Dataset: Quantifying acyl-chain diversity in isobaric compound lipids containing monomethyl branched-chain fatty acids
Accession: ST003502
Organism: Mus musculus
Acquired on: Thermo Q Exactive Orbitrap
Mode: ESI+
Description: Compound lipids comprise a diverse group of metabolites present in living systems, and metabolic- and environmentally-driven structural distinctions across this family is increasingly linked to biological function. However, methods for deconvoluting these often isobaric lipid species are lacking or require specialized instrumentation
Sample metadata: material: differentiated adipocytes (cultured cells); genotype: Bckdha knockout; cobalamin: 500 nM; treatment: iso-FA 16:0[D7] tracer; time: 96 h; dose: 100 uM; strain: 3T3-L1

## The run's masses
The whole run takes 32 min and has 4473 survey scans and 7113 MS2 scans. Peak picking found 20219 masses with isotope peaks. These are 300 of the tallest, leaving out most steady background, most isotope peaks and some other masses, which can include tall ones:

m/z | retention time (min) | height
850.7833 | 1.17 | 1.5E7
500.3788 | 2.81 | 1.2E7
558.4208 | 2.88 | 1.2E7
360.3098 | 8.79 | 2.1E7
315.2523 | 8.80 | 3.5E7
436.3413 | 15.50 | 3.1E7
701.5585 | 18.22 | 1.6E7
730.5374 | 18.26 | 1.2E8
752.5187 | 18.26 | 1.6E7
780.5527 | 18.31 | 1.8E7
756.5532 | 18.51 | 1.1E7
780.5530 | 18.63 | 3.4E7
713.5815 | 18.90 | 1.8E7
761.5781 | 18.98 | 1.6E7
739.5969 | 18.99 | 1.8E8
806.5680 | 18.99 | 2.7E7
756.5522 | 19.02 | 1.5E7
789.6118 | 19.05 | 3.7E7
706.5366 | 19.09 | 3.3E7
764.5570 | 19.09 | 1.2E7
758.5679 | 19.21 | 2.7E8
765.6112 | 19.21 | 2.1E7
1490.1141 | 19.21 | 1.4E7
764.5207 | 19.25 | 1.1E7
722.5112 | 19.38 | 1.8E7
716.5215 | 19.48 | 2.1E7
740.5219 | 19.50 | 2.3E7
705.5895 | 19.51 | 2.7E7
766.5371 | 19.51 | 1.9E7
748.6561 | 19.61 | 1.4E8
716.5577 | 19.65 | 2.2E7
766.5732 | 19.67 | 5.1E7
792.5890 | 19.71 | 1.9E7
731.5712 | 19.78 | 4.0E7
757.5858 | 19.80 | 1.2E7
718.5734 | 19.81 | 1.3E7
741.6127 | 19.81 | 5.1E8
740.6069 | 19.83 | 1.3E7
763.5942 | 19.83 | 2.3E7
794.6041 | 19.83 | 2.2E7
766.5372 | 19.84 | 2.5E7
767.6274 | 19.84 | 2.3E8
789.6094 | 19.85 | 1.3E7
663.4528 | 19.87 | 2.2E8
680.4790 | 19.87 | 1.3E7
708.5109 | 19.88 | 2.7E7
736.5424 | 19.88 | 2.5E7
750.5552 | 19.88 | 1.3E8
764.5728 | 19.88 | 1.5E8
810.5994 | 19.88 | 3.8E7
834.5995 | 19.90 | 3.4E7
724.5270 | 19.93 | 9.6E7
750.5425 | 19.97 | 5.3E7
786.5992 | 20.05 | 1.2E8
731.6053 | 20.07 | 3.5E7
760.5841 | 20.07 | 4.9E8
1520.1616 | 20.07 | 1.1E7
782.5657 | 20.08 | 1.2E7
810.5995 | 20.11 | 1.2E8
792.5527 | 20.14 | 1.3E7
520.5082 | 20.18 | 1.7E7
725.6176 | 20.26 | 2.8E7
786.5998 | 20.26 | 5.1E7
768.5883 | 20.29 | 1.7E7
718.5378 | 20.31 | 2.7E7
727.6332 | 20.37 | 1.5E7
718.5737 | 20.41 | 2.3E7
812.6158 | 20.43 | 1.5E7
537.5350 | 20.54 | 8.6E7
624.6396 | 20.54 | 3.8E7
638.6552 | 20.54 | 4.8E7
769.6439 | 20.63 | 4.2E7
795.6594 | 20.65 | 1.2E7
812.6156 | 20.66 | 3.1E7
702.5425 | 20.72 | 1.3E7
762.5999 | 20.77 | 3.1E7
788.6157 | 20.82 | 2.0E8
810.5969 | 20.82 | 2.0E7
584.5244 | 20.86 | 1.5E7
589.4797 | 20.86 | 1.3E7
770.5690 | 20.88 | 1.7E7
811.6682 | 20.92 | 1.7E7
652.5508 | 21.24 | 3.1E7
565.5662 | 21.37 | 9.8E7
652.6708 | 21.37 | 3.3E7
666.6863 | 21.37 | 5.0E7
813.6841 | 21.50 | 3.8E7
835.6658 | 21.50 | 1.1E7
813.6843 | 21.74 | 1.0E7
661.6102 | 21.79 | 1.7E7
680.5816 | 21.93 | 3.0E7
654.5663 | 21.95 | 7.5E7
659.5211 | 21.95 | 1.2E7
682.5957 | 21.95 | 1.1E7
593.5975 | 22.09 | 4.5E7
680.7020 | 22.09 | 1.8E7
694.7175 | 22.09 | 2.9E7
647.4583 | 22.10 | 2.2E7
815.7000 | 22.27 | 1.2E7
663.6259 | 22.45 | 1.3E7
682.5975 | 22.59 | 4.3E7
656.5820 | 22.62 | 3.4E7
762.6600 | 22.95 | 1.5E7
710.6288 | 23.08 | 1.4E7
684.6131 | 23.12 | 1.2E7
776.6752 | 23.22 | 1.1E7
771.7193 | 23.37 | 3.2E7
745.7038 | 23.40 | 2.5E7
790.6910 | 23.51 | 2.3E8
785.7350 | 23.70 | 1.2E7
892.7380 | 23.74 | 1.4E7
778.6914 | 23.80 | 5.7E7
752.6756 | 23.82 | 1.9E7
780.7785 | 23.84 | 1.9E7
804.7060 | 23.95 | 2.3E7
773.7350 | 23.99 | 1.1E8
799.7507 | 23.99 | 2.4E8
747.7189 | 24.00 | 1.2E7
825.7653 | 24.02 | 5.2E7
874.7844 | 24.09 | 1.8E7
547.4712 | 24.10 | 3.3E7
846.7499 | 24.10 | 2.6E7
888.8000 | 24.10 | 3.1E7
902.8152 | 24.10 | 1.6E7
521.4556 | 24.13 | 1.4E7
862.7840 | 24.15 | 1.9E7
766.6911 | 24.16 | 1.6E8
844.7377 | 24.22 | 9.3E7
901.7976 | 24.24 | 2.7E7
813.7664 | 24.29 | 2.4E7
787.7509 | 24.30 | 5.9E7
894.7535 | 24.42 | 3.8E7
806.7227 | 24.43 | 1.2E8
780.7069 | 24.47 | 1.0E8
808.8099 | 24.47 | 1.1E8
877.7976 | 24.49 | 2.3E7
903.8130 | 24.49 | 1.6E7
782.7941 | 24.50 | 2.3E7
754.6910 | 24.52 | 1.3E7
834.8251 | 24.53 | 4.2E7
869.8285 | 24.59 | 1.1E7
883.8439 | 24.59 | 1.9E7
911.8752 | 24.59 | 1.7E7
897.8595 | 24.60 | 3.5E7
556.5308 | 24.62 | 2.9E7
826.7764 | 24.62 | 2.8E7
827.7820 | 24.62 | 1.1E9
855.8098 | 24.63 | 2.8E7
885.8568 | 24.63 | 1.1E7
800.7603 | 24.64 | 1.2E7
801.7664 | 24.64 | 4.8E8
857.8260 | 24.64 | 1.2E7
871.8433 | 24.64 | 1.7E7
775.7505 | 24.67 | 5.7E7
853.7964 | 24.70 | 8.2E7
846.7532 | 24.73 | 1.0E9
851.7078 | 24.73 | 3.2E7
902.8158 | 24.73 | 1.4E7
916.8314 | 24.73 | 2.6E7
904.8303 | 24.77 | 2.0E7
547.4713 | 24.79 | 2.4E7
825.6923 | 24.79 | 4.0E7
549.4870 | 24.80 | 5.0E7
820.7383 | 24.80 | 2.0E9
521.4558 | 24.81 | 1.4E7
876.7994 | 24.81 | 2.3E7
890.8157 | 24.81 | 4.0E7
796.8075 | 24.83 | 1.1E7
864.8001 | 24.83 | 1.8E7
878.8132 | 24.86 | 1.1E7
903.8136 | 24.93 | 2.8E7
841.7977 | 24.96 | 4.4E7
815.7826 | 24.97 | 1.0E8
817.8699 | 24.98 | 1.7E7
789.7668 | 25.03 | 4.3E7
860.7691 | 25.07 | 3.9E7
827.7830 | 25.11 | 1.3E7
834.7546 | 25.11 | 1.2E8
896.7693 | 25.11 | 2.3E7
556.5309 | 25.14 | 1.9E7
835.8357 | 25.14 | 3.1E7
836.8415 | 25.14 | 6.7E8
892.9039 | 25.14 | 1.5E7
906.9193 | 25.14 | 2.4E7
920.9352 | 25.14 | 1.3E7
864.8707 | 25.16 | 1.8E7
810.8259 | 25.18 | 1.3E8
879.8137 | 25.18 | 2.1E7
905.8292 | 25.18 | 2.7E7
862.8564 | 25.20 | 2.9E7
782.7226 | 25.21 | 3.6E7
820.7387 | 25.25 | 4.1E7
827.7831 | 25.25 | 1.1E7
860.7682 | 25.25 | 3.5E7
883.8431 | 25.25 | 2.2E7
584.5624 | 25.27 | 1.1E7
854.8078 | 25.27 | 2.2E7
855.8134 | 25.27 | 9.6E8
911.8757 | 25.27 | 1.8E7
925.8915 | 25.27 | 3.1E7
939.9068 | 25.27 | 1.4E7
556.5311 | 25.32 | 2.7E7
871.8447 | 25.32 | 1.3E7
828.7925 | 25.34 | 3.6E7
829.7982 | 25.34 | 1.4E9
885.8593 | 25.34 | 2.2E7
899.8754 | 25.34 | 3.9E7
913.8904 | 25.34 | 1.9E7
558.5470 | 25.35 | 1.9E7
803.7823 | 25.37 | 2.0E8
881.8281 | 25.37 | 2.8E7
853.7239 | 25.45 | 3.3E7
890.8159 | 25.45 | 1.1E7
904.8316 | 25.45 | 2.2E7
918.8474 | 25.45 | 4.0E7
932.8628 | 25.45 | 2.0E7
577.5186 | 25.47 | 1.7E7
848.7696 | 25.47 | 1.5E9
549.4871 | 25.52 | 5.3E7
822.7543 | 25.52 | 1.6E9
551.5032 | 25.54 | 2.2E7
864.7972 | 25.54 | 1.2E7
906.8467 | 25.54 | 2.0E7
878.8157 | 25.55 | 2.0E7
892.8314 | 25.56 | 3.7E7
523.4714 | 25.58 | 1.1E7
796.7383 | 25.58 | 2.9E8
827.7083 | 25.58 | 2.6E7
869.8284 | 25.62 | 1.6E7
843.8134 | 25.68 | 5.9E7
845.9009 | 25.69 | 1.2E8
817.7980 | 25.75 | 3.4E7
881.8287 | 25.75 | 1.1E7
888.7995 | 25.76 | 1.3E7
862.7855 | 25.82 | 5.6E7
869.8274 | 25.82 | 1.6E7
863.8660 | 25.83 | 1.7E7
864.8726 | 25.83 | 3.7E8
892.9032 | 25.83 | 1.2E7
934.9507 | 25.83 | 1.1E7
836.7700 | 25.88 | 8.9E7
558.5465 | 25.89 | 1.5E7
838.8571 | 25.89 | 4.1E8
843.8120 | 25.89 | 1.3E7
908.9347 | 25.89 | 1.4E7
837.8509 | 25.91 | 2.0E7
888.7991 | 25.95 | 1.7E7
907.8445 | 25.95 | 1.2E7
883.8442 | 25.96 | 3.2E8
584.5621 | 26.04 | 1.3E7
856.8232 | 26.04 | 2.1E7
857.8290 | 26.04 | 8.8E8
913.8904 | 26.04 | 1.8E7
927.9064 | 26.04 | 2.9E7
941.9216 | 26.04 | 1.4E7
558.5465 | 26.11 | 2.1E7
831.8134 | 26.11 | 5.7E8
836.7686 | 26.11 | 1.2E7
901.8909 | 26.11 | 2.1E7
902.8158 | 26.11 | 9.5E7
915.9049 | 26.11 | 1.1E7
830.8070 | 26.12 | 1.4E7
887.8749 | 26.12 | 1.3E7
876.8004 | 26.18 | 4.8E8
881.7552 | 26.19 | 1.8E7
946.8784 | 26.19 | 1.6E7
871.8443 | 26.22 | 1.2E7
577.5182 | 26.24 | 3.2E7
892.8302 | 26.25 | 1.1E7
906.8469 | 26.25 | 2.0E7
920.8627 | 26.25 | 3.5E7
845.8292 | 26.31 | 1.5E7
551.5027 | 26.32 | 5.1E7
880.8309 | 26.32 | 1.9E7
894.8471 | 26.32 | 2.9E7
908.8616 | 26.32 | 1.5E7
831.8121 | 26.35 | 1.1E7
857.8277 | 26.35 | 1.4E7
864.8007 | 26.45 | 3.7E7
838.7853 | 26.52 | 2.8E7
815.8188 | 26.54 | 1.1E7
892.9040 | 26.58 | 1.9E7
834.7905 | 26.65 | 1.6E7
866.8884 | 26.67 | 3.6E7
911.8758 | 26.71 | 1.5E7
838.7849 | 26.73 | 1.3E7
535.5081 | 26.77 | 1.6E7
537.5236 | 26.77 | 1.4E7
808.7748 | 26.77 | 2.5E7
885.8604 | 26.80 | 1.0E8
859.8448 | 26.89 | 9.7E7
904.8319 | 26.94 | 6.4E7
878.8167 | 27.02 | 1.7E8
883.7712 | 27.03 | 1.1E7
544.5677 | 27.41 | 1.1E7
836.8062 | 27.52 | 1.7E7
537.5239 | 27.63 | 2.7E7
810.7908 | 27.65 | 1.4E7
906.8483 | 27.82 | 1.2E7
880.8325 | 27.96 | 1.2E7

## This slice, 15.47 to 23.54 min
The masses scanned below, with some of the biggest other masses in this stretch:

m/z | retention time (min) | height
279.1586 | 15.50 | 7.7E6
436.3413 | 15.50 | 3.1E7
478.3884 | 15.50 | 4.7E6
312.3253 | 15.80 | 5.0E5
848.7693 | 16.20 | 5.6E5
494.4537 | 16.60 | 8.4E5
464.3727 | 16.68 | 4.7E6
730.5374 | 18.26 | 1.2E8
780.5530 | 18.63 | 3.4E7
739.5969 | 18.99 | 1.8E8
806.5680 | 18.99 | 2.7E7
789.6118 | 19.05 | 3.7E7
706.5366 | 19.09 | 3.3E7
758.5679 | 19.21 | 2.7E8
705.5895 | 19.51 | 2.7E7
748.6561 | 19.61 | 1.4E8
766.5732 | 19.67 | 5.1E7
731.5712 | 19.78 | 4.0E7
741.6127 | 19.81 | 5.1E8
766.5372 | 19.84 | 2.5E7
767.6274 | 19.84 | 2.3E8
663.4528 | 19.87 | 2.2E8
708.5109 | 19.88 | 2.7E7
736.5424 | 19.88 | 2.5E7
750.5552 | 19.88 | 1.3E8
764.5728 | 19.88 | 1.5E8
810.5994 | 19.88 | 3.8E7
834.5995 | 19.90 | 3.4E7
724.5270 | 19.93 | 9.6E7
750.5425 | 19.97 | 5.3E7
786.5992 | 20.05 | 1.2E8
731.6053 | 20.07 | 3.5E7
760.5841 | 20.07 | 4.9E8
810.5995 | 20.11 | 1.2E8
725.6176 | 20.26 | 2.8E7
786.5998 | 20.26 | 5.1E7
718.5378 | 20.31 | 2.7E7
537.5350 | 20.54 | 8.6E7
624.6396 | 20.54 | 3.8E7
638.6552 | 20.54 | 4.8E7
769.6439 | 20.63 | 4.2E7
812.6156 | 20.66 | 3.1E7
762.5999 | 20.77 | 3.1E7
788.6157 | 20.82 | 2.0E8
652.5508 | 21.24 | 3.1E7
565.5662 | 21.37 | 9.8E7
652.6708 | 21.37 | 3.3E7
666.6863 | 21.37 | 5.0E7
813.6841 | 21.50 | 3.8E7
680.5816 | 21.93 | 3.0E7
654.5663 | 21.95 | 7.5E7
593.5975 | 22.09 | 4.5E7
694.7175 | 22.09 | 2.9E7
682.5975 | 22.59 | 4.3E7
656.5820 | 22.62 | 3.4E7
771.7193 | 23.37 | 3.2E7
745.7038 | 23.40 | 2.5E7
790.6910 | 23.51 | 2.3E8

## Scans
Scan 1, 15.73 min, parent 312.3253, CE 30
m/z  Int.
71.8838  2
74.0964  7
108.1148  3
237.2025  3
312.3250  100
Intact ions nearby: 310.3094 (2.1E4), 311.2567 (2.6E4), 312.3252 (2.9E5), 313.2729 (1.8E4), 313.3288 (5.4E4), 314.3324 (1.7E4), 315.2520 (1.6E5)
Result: Tentative composition C20H42NO+.

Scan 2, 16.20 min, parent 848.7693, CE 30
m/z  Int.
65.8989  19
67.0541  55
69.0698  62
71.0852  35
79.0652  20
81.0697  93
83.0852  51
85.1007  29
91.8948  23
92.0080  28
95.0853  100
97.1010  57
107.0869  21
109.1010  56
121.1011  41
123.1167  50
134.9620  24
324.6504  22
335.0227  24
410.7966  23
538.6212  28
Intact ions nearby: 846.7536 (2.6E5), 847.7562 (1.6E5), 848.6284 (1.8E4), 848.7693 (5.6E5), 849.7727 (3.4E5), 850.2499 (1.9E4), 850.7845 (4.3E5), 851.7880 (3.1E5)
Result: C53H102NO6+; most likely C53H98O6 as [M+NH4]+. No structure assigned. Class: Glycerolipids.
Peak assignments:
67.0541: C5H7+
69.0698: C5H9+
71.0852: C5H11+
81.0697: C6H9+
83.0852: C6H11+
85.1007: C6H13+
95.0853: C7H11+
97.1010: C7H13+
109.1010: C8H13+
121.1011: C9H13+
123.1167: C9H15+

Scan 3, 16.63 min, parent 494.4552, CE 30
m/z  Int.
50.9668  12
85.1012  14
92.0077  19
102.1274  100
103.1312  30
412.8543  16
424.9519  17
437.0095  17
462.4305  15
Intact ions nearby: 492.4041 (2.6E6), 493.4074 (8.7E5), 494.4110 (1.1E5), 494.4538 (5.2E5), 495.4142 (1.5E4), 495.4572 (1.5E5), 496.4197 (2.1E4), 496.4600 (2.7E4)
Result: Formula candidates: C31H60NO3+ 0.52. Assuming C31H60NO3+: peaks explained: 462.4305 C30H56NO2+, 102.1274 C6H16N+, 85.1012 C6H13+.

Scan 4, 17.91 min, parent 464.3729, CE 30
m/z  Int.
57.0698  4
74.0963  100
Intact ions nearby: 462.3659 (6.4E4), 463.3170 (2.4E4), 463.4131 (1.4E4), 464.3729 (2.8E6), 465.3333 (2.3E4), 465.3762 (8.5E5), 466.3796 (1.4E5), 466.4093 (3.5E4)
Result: Tentative composition C28H50NO4+.
Peak assignments:
57.0698: C4H9+
74.0963: C4H12N+

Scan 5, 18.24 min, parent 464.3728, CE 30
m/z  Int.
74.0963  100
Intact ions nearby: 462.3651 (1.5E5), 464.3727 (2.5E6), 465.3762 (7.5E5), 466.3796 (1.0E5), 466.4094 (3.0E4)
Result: Tentative composition C28H50NO4+.
Peak assignments:
74.0963: C4H12N+

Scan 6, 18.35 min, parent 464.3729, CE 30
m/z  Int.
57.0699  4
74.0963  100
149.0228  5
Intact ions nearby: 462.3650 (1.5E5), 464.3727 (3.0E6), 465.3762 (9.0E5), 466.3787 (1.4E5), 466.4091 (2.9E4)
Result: Tentative composition C28H50NO4+.
Peak assignments:
57.0699: C4H9+
74.0963: C4H12N+
149.0228: C8H5O3+

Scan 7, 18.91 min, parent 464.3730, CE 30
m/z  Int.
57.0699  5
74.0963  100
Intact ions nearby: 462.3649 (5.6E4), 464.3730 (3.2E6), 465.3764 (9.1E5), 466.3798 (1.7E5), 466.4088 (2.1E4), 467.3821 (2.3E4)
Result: Tentative composition C28H50NO4+.
Peak assignments:
57.0699: C4H9+
74.0963: C4H12N+

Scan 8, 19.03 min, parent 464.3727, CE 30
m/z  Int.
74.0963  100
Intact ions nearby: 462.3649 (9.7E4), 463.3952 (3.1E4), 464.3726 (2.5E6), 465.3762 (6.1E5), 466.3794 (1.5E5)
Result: Tentative composition C28H50NO4+.
Peak assignments:
74.0963: C4H12N+

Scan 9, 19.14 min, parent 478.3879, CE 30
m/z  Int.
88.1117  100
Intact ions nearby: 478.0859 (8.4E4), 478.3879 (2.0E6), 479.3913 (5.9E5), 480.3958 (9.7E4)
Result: Tentative composition C29H52NO4+.
Peak assignments:
88.1117: C5H14N+

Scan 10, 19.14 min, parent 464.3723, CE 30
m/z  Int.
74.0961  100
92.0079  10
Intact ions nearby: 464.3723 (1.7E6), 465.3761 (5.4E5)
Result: Tentative composition C28H50NO4+.
Peak assignments:
74.0961: C4H12N+

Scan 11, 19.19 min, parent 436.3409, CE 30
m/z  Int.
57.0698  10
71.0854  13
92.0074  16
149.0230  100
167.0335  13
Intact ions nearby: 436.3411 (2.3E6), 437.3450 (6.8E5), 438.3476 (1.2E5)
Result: C26H46NO4+; most likely C26H42O4 as [M+NH4]+. No structure assigned.
Peak assignments:
57.0698: C4H9+
71.0854: C5H11+
149.0230: C8H5O3+
167.0335: C8H7O4+
Possible structures for C26H42O4 [M+NH4]+ (probability):
Dinonyl phthalate, CCCCCCCCCOC(=O)c1ccccc1C(=O)OCCCCCCCCC: 0.11
Octyl decyl phthalate, CCCCCCCCCCOC(=O)c1ccccc1C(=O)OCCCCCCCC: 0.05
1-O-heptyl 2-O-undecyl benzene-1,2-dicarboxylate, CCCCCCCCCCCOC(=O)c1ccccc1C(=O)OCCCCCCC: 0.04
bis(2-ethylheptyl) benzene-1,2-dicarboxylate, CCCCCC(CC)COC(=O)c1ccccc1C(=O)OCC(CC)CCCCC: 0.03
none of these: 0.77

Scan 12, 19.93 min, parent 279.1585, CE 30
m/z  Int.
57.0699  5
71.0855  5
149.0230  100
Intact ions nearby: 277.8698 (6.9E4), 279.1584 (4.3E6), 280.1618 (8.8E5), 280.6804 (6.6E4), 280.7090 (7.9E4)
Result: Tentatively MEHP, CCCCC(CC)COC(=O)c1ccccc1C(=O)O (C16H22O4, [M+H]+).
Peak assignments:
57.0699: C4H9+
71.0855: C5H11+
149.0230: C8H5O3+
Possible structures for C16H22O4 [M+H]+ (probability):
MEHP, CCCCC(CC)COC(=O)c1ccccc1C(=O)O: 0.66
Octyl hydrogen phthalate, CCCCCCCCOC(=O)c1ccccc1C(=O)O: 0.04
none of these: 0.30

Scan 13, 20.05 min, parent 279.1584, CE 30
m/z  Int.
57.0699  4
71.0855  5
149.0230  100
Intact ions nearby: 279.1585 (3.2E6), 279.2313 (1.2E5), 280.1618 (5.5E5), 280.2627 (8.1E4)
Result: Tentatively MEHP, CCCCC(CC)COC(=O)c1ccccc1C(=O)O (C16H22O4, [M+H]+).
Peak assignments:
57.0699: C4H9+
71.0855: C5H11+
149.0230: C8H5O3+
Possible structures for C16H22O4 [M+H]+ (probability):
MEHP, CCCCC(CC)COC(=O)c1ccccc1C(=O)O: 0.66
Octyl hydrogen phthalate, CCCCCCCCOC(=O)c1ccccc1C(=O)O: 0.04
none of these: 0.30

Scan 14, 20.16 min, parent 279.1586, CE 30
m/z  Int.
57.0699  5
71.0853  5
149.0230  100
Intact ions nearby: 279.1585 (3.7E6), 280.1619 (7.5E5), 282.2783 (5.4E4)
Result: Tentatively MEHP, CCCCC(CC)COC(=O)c1ccccc1C(=O)O (C16H22O4, [M+H]+).
Peak assignments:
57.0699: C4H9+
71.0853: C5H11+
149.0230: C8H5O3+
Possible structures for C16H22O4 [M+H]+ (probability):
MEHP, CCCCC(CC)COC(=O)c1ccccc1C(=O)O: 0.67
Octyl hydrogen phthalate, CCCCCCCCOC(=O)c1ccccc1C(=O)O: 0.04
none of these: 0.29

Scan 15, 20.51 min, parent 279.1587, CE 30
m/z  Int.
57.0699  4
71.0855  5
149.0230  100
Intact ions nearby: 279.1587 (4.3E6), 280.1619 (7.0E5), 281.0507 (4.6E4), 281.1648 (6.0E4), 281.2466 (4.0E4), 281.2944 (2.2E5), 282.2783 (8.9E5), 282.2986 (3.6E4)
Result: Tentatively MEHP, CCCCC(CC)COC(=O)c1ccccc1C(=O)O (C16H22O4, [M+H]+).
Peak assignments:
57.0699: C4H9+
71.0855: C5H11+
149.0230: C8H5O3+
Possible structures for C16H22O4 [M+H]+ (probability):
MEHP, CCCCC(CC)COC(=O)c1ccccc1C(=O)O: 0.66
Octyl hydrogen phthalate, CCCCCCCCOC(=O)c1ccccc1C(=O)O: 0.04
none of these: 0.30

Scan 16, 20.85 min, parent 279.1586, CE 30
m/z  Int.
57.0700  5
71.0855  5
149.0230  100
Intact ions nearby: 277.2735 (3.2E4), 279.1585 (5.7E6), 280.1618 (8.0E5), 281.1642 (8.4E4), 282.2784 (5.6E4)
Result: Ion formula C16H23O4+; adduct and structure open.
Peak assignments:
57.0700: C4H9+
71.0855: C5H11+
149.0230: C8H5O3+

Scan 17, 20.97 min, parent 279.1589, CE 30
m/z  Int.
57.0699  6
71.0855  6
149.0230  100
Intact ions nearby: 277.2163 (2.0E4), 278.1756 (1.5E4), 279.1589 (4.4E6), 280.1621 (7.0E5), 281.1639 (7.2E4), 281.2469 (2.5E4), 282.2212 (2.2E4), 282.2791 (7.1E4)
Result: Tentatively MEHP, CCCCC(CC)COC(=O)c1ccccc1C(=O)O (C16H22O4, [M+H]+).
Peak assignments:
57.0699: C4H9+
71.0855: C5H11+
149.0230: C8H5O3+
Possible structures for C16H22O4 [M+H]+ (probability):
MEHP, CCCCC(CC)COC(=O)c1ccccc1C(=O)O: 0.66
Octyl hydrogen phthalate, CCCCCCCCOC(=O)c1ccccc1C(=O)O: 0.04
none of these: 0.30

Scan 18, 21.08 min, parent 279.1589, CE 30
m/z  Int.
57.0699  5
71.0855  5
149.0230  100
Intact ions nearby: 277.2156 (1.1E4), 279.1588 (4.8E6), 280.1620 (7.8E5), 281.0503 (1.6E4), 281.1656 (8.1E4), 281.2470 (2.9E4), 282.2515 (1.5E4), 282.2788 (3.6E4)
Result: Tentatively MEHP, CCCCC(CC)COC(=O)c1ccccc1C(=O)O (C16H22O4, [M+H]+).
Peak assignments:
57.0699: C4H9+
71.0855: C5H11+
149.0230: C8H5O3+
Possible structures for C16H22O4 [M+H]+ (probability):
MEHP, CCCCC(CC)COC(=O)c1ccccc1C(=O)O: 0.66
Octyl hydrogen phthalate, CCCCCCCCOC(=O)c1ccccc1C(=O)O: 0.04
none of these: 0.30

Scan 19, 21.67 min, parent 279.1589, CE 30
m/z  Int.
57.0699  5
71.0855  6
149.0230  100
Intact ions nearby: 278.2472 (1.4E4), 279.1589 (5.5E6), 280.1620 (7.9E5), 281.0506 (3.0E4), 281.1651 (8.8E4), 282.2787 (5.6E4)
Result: Tentatively MEHP, CCCCC(CC)COC(=O)c1ccccc1C(=O)O (C16H22O4, [M+H]+).
Peak assignments:
57.0699: C4H9+
71.0855: C5H11+
149.0230: C8H5O3+
Possible structures for C16H22O4 [M+H]+ (probability):
MEHP, CCCCC(CC)COC(=O)c1ccccc1C(=O)O: 0.66
Octyl hydrogen phthalate, CCCCCCCCOC(=O)c1ccccc1C(=O)O: 0.04
none of these: 0.30

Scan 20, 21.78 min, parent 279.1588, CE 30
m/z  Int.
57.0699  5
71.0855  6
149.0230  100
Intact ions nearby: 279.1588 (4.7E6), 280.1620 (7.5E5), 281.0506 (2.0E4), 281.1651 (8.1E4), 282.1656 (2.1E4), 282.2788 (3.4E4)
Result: Tentatively MEHP, CCCCC(CC)COC(=O)c1ccccc1C(=O)O (C16H22O4, [M+H]+).
Peak assignments:
57.0699: C4H9+
71.0855: C5H11+
149.0230: C8H5O3+
Possible structures for C16H22O4 [M+H]+ (probability):
MEHP, CCCCC(CC)COC(=O)c1ccccc1C(=O)O: 0.66
Octyl hydrogen phthalate, CCCCCCCCOC(=O)c1ccccc1C(=O)O: 0.04
none of these: 0.30

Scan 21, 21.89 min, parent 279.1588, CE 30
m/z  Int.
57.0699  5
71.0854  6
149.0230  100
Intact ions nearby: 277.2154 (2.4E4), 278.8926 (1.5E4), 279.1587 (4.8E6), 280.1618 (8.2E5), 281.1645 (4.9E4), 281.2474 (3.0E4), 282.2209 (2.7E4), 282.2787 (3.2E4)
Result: Tentatively MEHP, CCCCC(CC)COC(=O)c1ccccc1C(=O)O (C16H22O4, [M+H]+).
Peak assignments:
57.0699: C4H9+
71.0854: C5H11+
149.0230: C8H5O3+
Possible structures for C16H22O4 [M+H]+ (probability):
MEHP, CCCCC(CC)COC(=O)c1ccccc1C(=O)O: 0.66
Octyl hydrogen phthalate, CCCCCCCCOC(=O)c1ccccc1C(=O)O: 0.04
none of these: 0.30

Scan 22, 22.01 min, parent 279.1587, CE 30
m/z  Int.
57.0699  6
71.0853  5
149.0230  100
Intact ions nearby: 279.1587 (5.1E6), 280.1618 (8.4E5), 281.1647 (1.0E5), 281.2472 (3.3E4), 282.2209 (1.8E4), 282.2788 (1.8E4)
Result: Tentatively MEHP, CCCCC(CC)COC(=O)c1ccccc1C(=O)O (C16H22O4, [M+H]+).
Peak assignments:
57.0699: C4H9+
71.0853: C5H11+
149.0230: C8H5O3+
Possible structures for C16H22O4 [M+H]+ (probability):
MEHP, CCCCC(CC)COC(=O)c1ccccc1C(=O)O: 0.66
Octyl hydrogen phthalate, CCCCCCCCOC(=O)c1ccccc1C(=O)O: 0.04
none of these: 0.30

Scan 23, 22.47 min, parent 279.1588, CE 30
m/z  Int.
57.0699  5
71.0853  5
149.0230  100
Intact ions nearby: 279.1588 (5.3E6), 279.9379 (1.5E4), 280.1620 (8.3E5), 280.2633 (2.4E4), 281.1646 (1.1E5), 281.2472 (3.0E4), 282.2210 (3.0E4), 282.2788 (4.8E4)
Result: Tentatively MEHP, CCCCC(CC)COC(=O)c1ccccc1C(=O)O (C16H22O4, [M+H]+). Class: Benzene and substituted derivatives.
Peak assignments:
57.0699: C4H9+
71.0853: C5H11+
149.0230: C8H5O3+
Possible structures for C16H22O4 [M+H]+ (probability):
MEHP, CCCCC(CC)COC(=O)c1ccccc1C(=O)O: 0.66
Octyl hydrogen phthalate, CCCCCCCCOC(=O)c1ccccc1C(=O)O: 0.04
none of these: 0.30

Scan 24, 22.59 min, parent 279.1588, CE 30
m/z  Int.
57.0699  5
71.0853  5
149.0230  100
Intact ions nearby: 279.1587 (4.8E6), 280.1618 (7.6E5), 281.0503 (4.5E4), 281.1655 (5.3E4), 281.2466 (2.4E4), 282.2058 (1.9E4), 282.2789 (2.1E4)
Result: Tentatively MEHP, CCCCC(CC)COC(=O)c1ccccc1C(=O)O (C16H22O4, [M+H]+). Class: Benzene and substituted derivatives.
Peak assignments:
57.0699: C4H9+
71.0853: C5H11+
149.0230: C8H5O3+
Possible structures for C16H22O4 [M+H]+ (probability):
MEHP, CCCCC(CC)COC(=O)c1ccccc1C(=O)O: 0.67
Octyl hydrogen phthalate, CCCCCCCCOC(=O)c1ccccc1C(=O)O: 0.04
none of these: 0.29

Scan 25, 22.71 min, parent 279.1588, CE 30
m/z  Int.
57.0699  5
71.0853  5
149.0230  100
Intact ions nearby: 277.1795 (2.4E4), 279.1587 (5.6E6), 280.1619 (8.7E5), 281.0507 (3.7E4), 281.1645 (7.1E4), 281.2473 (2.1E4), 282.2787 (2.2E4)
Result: Tentatively MEHP, CCCCC(CC)COC(=O)c1ccccc1C(=O)O (C16H22O4, [M+H]+).
Peak assignments:
57.0699: C4H9+
71.0853: C5H11+
149.0230: C8H5O3+
Possible structures for C16H22O4 [M+H]+ (probability):
MEHP, CCCCC(CC)COC(=O)c1ccccc1C(=O)O: 0.67
Octyl hydrogen phthalate, CCCCCCCCOC(=O)c1ccccc1C(=O)O: 0.04
none of these: 0.29

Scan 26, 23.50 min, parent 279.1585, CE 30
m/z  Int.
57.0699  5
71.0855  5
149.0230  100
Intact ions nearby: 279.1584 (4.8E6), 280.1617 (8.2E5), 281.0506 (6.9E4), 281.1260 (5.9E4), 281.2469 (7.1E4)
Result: Tentatively MEHP, CCCCC(CC)COC(=O)c1ccccc1C(=O)O (C16H22O4, [M+H]+). Class: Benzene and substituted derivatives.
Peak assignments:
57.0699: C4H9+
71.0855: C5H11+
149.0230: C8H5O3+
Possible structures for C16H22O4 [M+H]+ (probability):
MEHP, CCCCC(CC)COC(=O)c1ccccc1C(=O)O: 0.66
Octyl hydrogen phthalate, CCCCCCCCOC(=O)c1ccccc1C(=O)O: 0.04
none of these: 0.30

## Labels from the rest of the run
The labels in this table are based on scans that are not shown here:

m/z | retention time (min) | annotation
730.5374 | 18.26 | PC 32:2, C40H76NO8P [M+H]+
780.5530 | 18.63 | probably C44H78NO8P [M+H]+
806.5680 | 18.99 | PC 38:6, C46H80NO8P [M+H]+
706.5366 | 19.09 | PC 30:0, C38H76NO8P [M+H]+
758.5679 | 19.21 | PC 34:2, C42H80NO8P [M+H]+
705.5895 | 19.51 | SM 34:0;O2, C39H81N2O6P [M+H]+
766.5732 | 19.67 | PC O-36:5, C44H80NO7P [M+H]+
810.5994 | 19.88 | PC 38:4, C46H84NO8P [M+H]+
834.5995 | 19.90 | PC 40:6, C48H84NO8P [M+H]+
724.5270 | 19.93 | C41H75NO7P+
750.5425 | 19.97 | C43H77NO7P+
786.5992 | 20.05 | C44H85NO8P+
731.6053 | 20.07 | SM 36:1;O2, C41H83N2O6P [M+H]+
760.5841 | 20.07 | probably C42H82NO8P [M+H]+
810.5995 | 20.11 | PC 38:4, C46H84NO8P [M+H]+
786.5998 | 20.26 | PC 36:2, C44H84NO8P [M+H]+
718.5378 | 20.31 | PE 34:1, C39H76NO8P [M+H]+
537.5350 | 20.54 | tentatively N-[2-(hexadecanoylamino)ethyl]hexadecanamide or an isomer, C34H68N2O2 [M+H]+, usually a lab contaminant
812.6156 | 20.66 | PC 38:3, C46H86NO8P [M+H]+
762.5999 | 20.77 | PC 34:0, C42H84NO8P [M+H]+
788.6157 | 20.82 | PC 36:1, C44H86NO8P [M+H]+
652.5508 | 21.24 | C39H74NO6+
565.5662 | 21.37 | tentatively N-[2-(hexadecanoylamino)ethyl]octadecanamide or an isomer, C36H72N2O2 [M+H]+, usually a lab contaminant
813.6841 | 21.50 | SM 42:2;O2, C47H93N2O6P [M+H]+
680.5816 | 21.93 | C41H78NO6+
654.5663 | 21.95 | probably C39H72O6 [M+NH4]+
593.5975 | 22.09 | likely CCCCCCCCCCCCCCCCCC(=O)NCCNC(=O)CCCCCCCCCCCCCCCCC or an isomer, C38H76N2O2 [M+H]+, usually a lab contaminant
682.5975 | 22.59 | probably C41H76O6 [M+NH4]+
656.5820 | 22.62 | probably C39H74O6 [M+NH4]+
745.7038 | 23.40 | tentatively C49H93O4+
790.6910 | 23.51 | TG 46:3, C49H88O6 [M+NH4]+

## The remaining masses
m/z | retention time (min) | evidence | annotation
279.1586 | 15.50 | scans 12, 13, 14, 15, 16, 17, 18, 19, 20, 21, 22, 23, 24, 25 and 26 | tentatively MEHP, C16H22O4 [M+H]+, usually a lab contaminant
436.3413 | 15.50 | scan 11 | probably C26H42O4 [M+NH4]+
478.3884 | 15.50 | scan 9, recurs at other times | tentatively C29H52NO4+ (perhaps background, or a peak's tail)
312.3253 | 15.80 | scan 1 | tentatively C20H42NO+
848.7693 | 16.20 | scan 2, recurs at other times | probably C53H98O6 [M+NH4]+ (perhaps background, or a peak's tail)
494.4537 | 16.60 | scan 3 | unlabelled
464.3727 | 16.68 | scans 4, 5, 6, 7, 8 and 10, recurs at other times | tentatively C28H50NO4+ (perhaps background, or a peak's tail)
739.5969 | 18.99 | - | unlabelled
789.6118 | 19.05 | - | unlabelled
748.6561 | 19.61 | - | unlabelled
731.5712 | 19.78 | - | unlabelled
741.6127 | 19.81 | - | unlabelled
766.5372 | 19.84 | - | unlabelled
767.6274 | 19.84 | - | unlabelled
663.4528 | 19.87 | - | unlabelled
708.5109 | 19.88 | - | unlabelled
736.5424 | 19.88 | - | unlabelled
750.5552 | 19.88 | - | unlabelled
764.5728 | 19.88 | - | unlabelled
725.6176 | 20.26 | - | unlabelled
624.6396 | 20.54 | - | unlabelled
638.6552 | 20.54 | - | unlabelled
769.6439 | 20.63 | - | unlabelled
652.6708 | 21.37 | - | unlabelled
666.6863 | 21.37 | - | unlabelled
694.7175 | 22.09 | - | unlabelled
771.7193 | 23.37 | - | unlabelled